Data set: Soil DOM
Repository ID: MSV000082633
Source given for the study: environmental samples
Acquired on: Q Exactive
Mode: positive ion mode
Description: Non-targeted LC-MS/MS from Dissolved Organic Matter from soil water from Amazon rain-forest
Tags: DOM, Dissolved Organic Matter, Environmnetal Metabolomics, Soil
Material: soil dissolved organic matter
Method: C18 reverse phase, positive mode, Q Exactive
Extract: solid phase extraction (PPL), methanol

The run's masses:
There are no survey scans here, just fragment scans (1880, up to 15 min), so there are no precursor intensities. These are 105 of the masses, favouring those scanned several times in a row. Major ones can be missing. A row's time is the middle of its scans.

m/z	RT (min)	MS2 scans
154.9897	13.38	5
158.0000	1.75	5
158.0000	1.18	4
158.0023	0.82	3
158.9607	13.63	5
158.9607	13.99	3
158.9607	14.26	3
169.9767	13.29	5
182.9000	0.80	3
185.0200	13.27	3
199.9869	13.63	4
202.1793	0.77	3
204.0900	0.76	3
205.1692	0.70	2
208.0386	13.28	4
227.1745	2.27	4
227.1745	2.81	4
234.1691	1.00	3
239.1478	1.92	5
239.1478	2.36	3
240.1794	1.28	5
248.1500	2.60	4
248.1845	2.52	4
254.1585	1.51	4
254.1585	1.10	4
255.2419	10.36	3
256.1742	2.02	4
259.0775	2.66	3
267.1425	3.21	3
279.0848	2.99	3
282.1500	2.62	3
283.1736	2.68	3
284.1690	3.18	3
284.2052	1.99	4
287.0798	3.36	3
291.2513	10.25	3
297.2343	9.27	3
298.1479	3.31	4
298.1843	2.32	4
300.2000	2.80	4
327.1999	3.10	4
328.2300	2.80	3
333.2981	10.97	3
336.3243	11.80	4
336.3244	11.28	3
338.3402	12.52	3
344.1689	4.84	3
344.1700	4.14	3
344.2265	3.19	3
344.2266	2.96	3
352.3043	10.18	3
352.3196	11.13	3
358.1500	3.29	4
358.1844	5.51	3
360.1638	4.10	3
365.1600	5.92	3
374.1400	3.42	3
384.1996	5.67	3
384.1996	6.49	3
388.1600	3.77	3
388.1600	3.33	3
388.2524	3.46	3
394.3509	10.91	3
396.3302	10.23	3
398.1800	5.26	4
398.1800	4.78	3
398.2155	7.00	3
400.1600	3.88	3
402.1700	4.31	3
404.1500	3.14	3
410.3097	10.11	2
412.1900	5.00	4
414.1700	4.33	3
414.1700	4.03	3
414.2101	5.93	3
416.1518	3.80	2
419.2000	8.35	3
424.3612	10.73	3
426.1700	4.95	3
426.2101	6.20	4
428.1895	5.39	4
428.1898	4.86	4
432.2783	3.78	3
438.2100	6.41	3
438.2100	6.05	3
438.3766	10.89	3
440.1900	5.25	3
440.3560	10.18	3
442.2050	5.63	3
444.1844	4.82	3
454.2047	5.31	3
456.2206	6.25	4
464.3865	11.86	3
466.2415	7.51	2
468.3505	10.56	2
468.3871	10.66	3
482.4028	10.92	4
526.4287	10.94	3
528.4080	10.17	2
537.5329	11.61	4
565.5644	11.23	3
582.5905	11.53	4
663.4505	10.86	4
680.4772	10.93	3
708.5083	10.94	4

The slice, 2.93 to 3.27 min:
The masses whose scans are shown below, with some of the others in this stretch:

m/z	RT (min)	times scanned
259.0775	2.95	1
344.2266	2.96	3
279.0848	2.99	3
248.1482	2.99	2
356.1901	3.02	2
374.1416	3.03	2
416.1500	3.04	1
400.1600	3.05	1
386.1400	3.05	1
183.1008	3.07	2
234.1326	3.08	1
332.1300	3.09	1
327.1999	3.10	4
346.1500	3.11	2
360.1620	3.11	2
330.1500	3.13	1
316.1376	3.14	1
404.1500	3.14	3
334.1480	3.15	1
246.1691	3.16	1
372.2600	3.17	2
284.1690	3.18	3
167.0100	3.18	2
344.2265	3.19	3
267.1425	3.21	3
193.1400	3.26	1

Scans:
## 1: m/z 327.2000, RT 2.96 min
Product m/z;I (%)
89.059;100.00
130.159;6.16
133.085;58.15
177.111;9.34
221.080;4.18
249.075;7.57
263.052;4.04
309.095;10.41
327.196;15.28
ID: Likely heptaethylene glycol, OCCOCCOCCOCCOCCOCCOCCO (C14H30O8, [M+H]+). Confidence 0.85. Likely class: Organooxygen compounds.
Chance of each structure for C14H30O8 [M+H]+: heptaethylene glycol, OCCOCCOCCOCCOCCOCCOCCO: 0.85 | not listed: 0.15
Annotated peaks: 177.111 = C8H17O4+ from *CCOCCOCCOCCO | 133.085 = C6H13O3+ from *CCOCCOCCO | 89.059 = C4H9O2+ from *CCOCCO

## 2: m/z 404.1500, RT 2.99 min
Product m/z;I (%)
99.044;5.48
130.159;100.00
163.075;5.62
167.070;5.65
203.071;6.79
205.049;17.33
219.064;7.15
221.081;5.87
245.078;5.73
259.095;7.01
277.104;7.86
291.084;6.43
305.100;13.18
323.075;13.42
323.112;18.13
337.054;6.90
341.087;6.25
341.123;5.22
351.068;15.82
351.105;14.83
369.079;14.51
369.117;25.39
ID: Fragments with one fitting formula: 167.070 C9H11O3+, 130.159 C8H20N+, 99.044 C5H7O2+. No formula scored well. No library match.

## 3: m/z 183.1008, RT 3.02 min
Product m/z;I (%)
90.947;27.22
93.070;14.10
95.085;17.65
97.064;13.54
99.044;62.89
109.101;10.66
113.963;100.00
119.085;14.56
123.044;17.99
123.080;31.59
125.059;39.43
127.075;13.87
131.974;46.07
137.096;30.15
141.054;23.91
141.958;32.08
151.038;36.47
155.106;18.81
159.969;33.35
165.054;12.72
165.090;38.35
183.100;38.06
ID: Ion C10H15O3+, likely [M+H]+ of C10H14O3; structure open. Confidence 0.81.
Annotated peaks: 183.100 = precursor | 165.090 = C10H13O2+ (loss of H2O) | 155.106 = C9H15O2+ (loss of CO) | 141.054 = C7H9O3+ (loss of C3H6) | 137.096 = C9H13O+ (loss of CH2O2) | 127.075 = C7H11O2+ (loss of C3H4O) | 125.059 = C7H9O2+ (loss of C3H6O) | 123.080 = C8H11O+ (loss of C2H4O2) | 123.044 = C7H7O2+ (loss of C3H8O) | 119.085 = C9H11+ (loss of CH2O2 + H2O) | 109.101 = C8H13+ (loss of C2H2O3) | 99.044 = C5H7O2+ (loss of C5H8O) | 97.064 = C6H9O+ (loss of C4H6O2) | 95.085 = C7H11+ (loss of C3H4O3) | 93.070 = C7H9+ (loss of C3H6O3)

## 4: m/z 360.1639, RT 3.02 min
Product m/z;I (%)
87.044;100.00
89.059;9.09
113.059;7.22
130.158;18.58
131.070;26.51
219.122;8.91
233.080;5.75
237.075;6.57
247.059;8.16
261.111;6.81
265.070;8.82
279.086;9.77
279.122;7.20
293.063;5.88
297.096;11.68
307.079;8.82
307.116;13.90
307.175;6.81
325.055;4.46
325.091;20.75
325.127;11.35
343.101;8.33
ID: Ion C16H26NO8+, likely [M+NH4]+ of C16H22O8; structure open. Confidence 0.70.
Annotated peaks: 325.127 = C16H21O7+ (loss of H2O + NH3) | 307.116 = C16H19O6+ (loss of 2 H2O + NH3) | 297.096 = C14H17O7+ | 279.122 = C15H19O5+ | 279.086 = C14H15O6+ | 265.070 = C13H13O6+ | 261.111 = C15H17O4+ | 247.059 = C13H11O5+ | 233.080 = C13H13O4+ | 219.122 = C10H19O5+ (loss of C6H7NO3) | 131.070 = C6H11O3+ | 113.059 = C6H9O2+ | 89.059 = C4H9O2+ | 87.044 = C4H7O2+

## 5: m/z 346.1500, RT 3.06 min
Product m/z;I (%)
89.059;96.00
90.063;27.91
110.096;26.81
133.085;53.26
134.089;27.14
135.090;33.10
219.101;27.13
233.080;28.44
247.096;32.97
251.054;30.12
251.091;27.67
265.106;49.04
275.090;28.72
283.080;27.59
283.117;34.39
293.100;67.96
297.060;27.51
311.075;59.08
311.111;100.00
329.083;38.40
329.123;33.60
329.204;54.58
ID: Likely metal adduct ion. Confidence 0.63.

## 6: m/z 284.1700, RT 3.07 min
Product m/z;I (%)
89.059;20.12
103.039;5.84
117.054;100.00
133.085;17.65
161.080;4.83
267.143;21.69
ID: Tentatively COC(=O)COCCOCCOCCOCCO (C11H22O7, [M+NH4]+). Confidence 0.69. Likely class: Carboxylic acids and derivatives.
Chance of each structure for C11H22O7 [M+NH4]+: COC(=O)COCCOCCOCCOCCO: 0.69 | not listed: 0.31
Annotated peaks: 267.143 = C11H23O7+ (loss of NH3) | 133.085 = C6H13O3+ (loss of C5H13NO4) | 117.054 = C5H9O3+ | 103.039 = C4H7O3+ | 89.059 = C4H9O2+ (loss of C7H17NO5)

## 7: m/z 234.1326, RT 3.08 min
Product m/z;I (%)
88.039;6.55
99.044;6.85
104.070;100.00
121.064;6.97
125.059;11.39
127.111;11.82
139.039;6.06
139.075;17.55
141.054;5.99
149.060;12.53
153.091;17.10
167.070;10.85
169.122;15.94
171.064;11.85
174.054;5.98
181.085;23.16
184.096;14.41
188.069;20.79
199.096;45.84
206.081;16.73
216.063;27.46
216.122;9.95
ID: The ion is C10H20NO5+. Confidence 0.99.
Annotated peaks: 216.122 = C10H18NO4+ (loss of H2O) | 199.096 = C10H15O4+ (loss of H2O + NH3) | 184.096 = C9H14NO3+ | 181.085 = C10H13O3+ (loss of 2 H2O + NH3) | 171.064 = C8H11O4+ | 167.070 = C9H11O3+ | 153.091 = C9H13O2+ | 149.060 = C9H9O2+ | 141.054 = C7H9O3+ | 139.075 = C8H11O2+ | 139.039 = C7H7O3+ | 127.111 = C8H15O+ (loss of C2H5NO4) | 125.059 = C7H9O2+ | 121.064 = C8H9O+ | 99.044 = C5H7O2+ (loss of C5H13NO3)

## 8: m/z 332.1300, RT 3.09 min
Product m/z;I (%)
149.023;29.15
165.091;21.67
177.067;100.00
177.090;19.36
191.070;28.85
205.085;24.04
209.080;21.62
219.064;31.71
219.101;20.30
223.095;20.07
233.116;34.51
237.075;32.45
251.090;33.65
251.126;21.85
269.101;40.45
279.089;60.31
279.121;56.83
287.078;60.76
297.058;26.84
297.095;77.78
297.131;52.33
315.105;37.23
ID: Fragments with one fitting formula: 165.091 C10H13O2+. No formula scored well. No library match.

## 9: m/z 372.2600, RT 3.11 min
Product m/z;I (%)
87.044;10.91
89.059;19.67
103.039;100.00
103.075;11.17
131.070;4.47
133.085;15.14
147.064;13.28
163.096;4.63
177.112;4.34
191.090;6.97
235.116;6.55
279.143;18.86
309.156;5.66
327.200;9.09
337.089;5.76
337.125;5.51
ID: Fragments with one fitting formula: 133.085 C6H13O3+, 103.075 C5H11O2+, 103.039 C4H7O3+, 89.059 C4H9O2+, 87.044 C4H7O2+. Possible markers: 133.085 (polyethylene glycol unit), 89.059 (polyethylene glycol unit). No formula scored well. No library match.

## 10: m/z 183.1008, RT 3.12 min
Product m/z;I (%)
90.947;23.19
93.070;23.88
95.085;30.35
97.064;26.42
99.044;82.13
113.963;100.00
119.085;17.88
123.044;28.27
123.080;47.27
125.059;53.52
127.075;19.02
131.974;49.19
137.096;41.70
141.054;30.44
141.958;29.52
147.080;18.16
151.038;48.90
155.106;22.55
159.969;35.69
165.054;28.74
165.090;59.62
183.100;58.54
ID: Ion C10H15O3+, likely [M+H]+ of C10H14O3; structure open. Confidence 0.81.
Annotated peaks: 183.100 = precursor | 165.090 = C10H13O2+ (loss of H2O) | 155.106 = C9H15O2+ (loss of CO) | 147.080 = C10H11O+ (loss of 2 H2O) | 141.054 = C7H9O3+ (loss of C3H6) | 137.096 = C9H13O+ (loss of CH2O2) | 127.075 = C7H11O2+ (loss of C3H4O) | 125.059 = C7H9O2+ (loss of C3H6O) | 123.080 = C8H11O+ (loss of C2H4O2) | 123.044 = C7H7O2+ (loss of C3H8O) | 119.085 = C9H11+ (loss of CH2O2 + H2O) | 99.044 = C5H7O2+ (loss of C5H8O) | 97.064 = C6H9O+ (loss of C4H6O2) | 95.085 = C7H11+ (loss of C3H4O3) | 93.070 = C7H9+ (loss of C3H6O3)

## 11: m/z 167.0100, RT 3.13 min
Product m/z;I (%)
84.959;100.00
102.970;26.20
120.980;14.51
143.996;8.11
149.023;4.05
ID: Likely calcium adduct ion: CaC3H8N2O2Na+. Confidence 0.86.

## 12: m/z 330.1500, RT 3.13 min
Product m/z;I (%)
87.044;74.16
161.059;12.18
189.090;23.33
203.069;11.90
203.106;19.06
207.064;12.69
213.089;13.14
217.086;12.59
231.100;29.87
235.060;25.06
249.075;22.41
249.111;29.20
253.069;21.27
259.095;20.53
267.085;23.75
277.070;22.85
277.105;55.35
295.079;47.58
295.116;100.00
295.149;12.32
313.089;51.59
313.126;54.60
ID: Fragments with one fitting formula: 87.044 C4H7O2+. No formula scored well. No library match.

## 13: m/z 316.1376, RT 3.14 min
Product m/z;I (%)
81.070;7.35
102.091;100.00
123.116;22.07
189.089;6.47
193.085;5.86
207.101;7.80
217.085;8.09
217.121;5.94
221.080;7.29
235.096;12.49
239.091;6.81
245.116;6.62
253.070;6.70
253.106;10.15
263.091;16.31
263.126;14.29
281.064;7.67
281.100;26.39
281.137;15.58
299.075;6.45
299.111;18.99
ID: The ion is C14H22NO7+. Confidence 1.00.
Annotated peaks: 299.111 = C14H19O7+ (loss of NH3) | 281.100 = C14H17O6+ (loss of H2O + NH3) | 263.091 = C14H15O5+ (loss of 2 H2O + NH3) | 253.106 = C13H17O5+ (loss of CH5NO2) | 253.070 = C12H13O6+ | 239.091 = C12H15O5+ (loss of C2H7NO2) | 235.096 = C13H15O4+ | 221.080 = C12H13O4+ | 217.085 = C13H13O3+ | 207.101 = C12H15O3+ (loss of C2H7NO4) | 193.085 = C11H13O3+ (loss of C3H9NO4) | 189.089 = C12H13O2+ | 123.116 = C9H15+ (loss of C5H7NO7) | 81.070 = C6H9+

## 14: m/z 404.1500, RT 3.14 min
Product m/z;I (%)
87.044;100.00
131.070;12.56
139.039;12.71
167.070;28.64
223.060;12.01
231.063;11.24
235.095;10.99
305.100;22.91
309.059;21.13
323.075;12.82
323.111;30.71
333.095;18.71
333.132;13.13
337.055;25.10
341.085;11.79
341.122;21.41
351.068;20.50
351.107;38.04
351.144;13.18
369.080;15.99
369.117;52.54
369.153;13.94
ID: Fragments with one fitting formula: 167.070 C9H11O3+, 139.039 C7H7O3+, 131.070 C6H11O3+, 87.044 C4H7O2+. No formula scored well. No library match.

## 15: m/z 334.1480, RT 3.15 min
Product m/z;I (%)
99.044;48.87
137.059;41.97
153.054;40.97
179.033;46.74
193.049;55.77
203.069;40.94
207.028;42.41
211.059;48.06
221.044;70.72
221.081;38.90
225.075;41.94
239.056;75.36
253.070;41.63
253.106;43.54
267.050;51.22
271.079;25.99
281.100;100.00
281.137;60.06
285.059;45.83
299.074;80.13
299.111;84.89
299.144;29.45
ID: Likely metal adduct ion. Confidence 0.65.

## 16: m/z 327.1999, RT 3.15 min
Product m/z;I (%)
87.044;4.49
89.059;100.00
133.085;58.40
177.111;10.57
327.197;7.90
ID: [M+H]+ of C14H30O8; a weak lead is heptaethylene glycol, OCCOCCOCCOCCOCCOCCOCCO or something close to it. Confidence 0.68.
Chance of each structure for C14H30O8 [M+H]+: heptaethylene glycol, OCCOCCOCCOCCOCCOCCOCCO: 0.13 | not listed: 0.87
Annotated peaks: 327.197 = precursor | 177.111 = C8H17O4+ (loss of C6H14O4) | 133.085 = C6H13O3+ (loss of C8H18O5) | 89.059 = C4H9O2+ | 87.044 = C4H7O2+

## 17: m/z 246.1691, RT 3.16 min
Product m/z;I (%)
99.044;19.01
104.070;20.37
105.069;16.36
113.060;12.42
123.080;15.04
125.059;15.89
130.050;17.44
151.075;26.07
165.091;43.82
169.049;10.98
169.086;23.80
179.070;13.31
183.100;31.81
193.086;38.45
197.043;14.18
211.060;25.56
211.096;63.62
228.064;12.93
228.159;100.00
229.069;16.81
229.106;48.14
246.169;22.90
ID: Ion formula probably C12H24NO4+. Confidence 0.88.
Annotated peaks: 246.169 = precursor | 228.159 = C12H22NO3+ (loss of H2O) | 183.100 = C10H15O3+ | 169.086 = C9H13O3+ | 165.091 = C10H13O2+ | 151.075 = C9H11O2+ | 130.050 = C5H8NO3+ (loss of C7H16O) | 125.059 = C7H9O2+ | 123.080 = C8H11O+ | 113.060 = C6H9O2+ (loss of C6H15NO2) | 105.069 = C8H9+ | 104.070 = C4H10NO2+ (loss of C8H14O2) | 99.044 = C5H7O2+ (loss of C7H17NO2)

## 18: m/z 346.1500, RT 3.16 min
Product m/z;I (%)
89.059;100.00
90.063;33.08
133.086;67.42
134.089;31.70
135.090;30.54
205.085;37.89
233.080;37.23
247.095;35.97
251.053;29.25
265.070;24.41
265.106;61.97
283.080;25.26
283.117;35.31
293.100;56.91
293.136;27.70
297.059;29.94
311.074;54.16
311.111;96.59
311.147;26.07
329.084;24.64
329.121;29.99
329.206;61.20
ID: Likely metal adduct ion. Confidence 0.63.

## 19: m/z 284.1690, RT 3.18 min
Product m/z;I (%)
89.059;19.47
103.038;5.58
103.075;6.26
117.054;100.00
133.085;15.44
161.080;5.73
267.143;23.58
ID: Tentatively COC(=O)COCCOCCOCCOCCO (C11H22O7, [M+NH4]+). Confidence 0.69. Likely class: Carboxylic acids and derivatives.
Chance of each structure for C11H22O7 [M+NH4]+: COC(=O)COCCOCCOCCOCCO: 0.69 | not listed: 0.31
Annotated peaks: 267.143 = C11H23O7+ (loss of NH3) | 133.085 = C6H13O3+ (loss of C5H13NO4) | 117.054 = C5H9O3+ | 103.075 = C5H11O2+ (loss of C6H15NO5) | 103.038 = C4H7O3+ | 89.059 = C4H9O2+ (loss of C7H17NO5)

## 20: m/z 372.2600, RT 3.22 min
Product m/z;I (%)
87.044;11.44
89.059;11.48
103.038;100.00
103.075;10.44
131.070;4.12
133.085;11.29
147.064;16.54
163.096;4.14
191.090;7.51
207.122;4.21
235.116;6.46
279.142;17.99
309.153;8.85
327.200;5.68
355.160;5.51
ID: Fragments with one fitting formula: 147.064 C6H11O4+, 133.085 C6H13O3+, 103.075 C5H11O2+, 103.038 C4H7O3+, 89.059 C4H9O2+, 87.044 C4H7O2+. No formula scored well. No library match.

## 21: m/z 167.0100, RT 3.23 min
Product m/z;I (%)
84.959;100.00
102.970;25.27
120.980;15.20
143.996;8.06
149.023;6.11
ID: Likely calcium adduct ion: CaC3H8N2O2Na+. Confidence 0.86.

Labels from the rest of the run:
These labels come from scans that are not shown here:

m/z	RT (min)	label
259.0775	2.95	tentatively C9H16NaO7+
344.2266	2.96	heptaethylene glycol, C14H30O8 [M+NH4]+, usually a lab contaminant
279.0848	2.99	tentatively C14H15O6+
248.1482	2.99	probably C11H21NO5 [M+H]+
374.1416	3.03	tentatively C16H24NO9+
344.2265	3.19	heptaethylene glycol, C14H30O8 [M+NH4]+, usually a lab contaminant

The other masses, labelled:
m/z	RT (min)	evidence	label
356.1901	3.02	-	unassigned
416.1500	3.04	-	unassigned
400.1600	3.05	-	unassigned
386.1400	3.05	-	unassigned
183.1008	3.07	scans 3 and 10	probably C10H14O3 [M+H]+
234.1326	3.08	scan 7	C10H20NO5+
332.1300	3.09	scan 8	unassigned
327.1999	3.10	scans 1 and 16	likely heptaethylene glycol, C14H30O8 [M+H]+, usually a lab contaminant
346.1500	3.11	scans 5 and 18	probably a metal adduct ion
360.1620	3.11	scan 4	probably C16H22O8 [M+NH4]+
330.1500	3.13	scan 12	unassigned
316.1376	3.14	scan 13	C14H22NO7+
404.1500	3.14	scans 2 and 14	unassigned
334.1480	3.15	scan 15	probably a metal adduct ion
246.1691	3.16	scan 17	tentatively C12H24NO4+
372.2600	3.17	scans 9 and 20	unassigned
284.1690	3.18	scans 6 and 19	tentatively COC(=O)COCCOCCOCCOCCO, C11H22O7 [M+NH4]+, usually a lab contaminant
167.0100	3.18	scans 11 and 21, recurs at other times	probably a calcium adduct ion (perhaps background, or a peak's tail)
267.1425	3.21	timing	probably [M+H]+ of the molecule that gives 284.1690 (tentatively COC(=O)COCCOCCOCCOCCO), usually a lab contaminant
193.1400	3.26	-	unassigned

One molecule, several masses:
- At 3.18 min, 2 masses probably come from one molecule, tentatively COC(=O)COCCOCCOCCOCCO (C11H22O7), usually a lab contaminant: 284.1690 [M+NH4]+ and 267.1425 [M+H]+.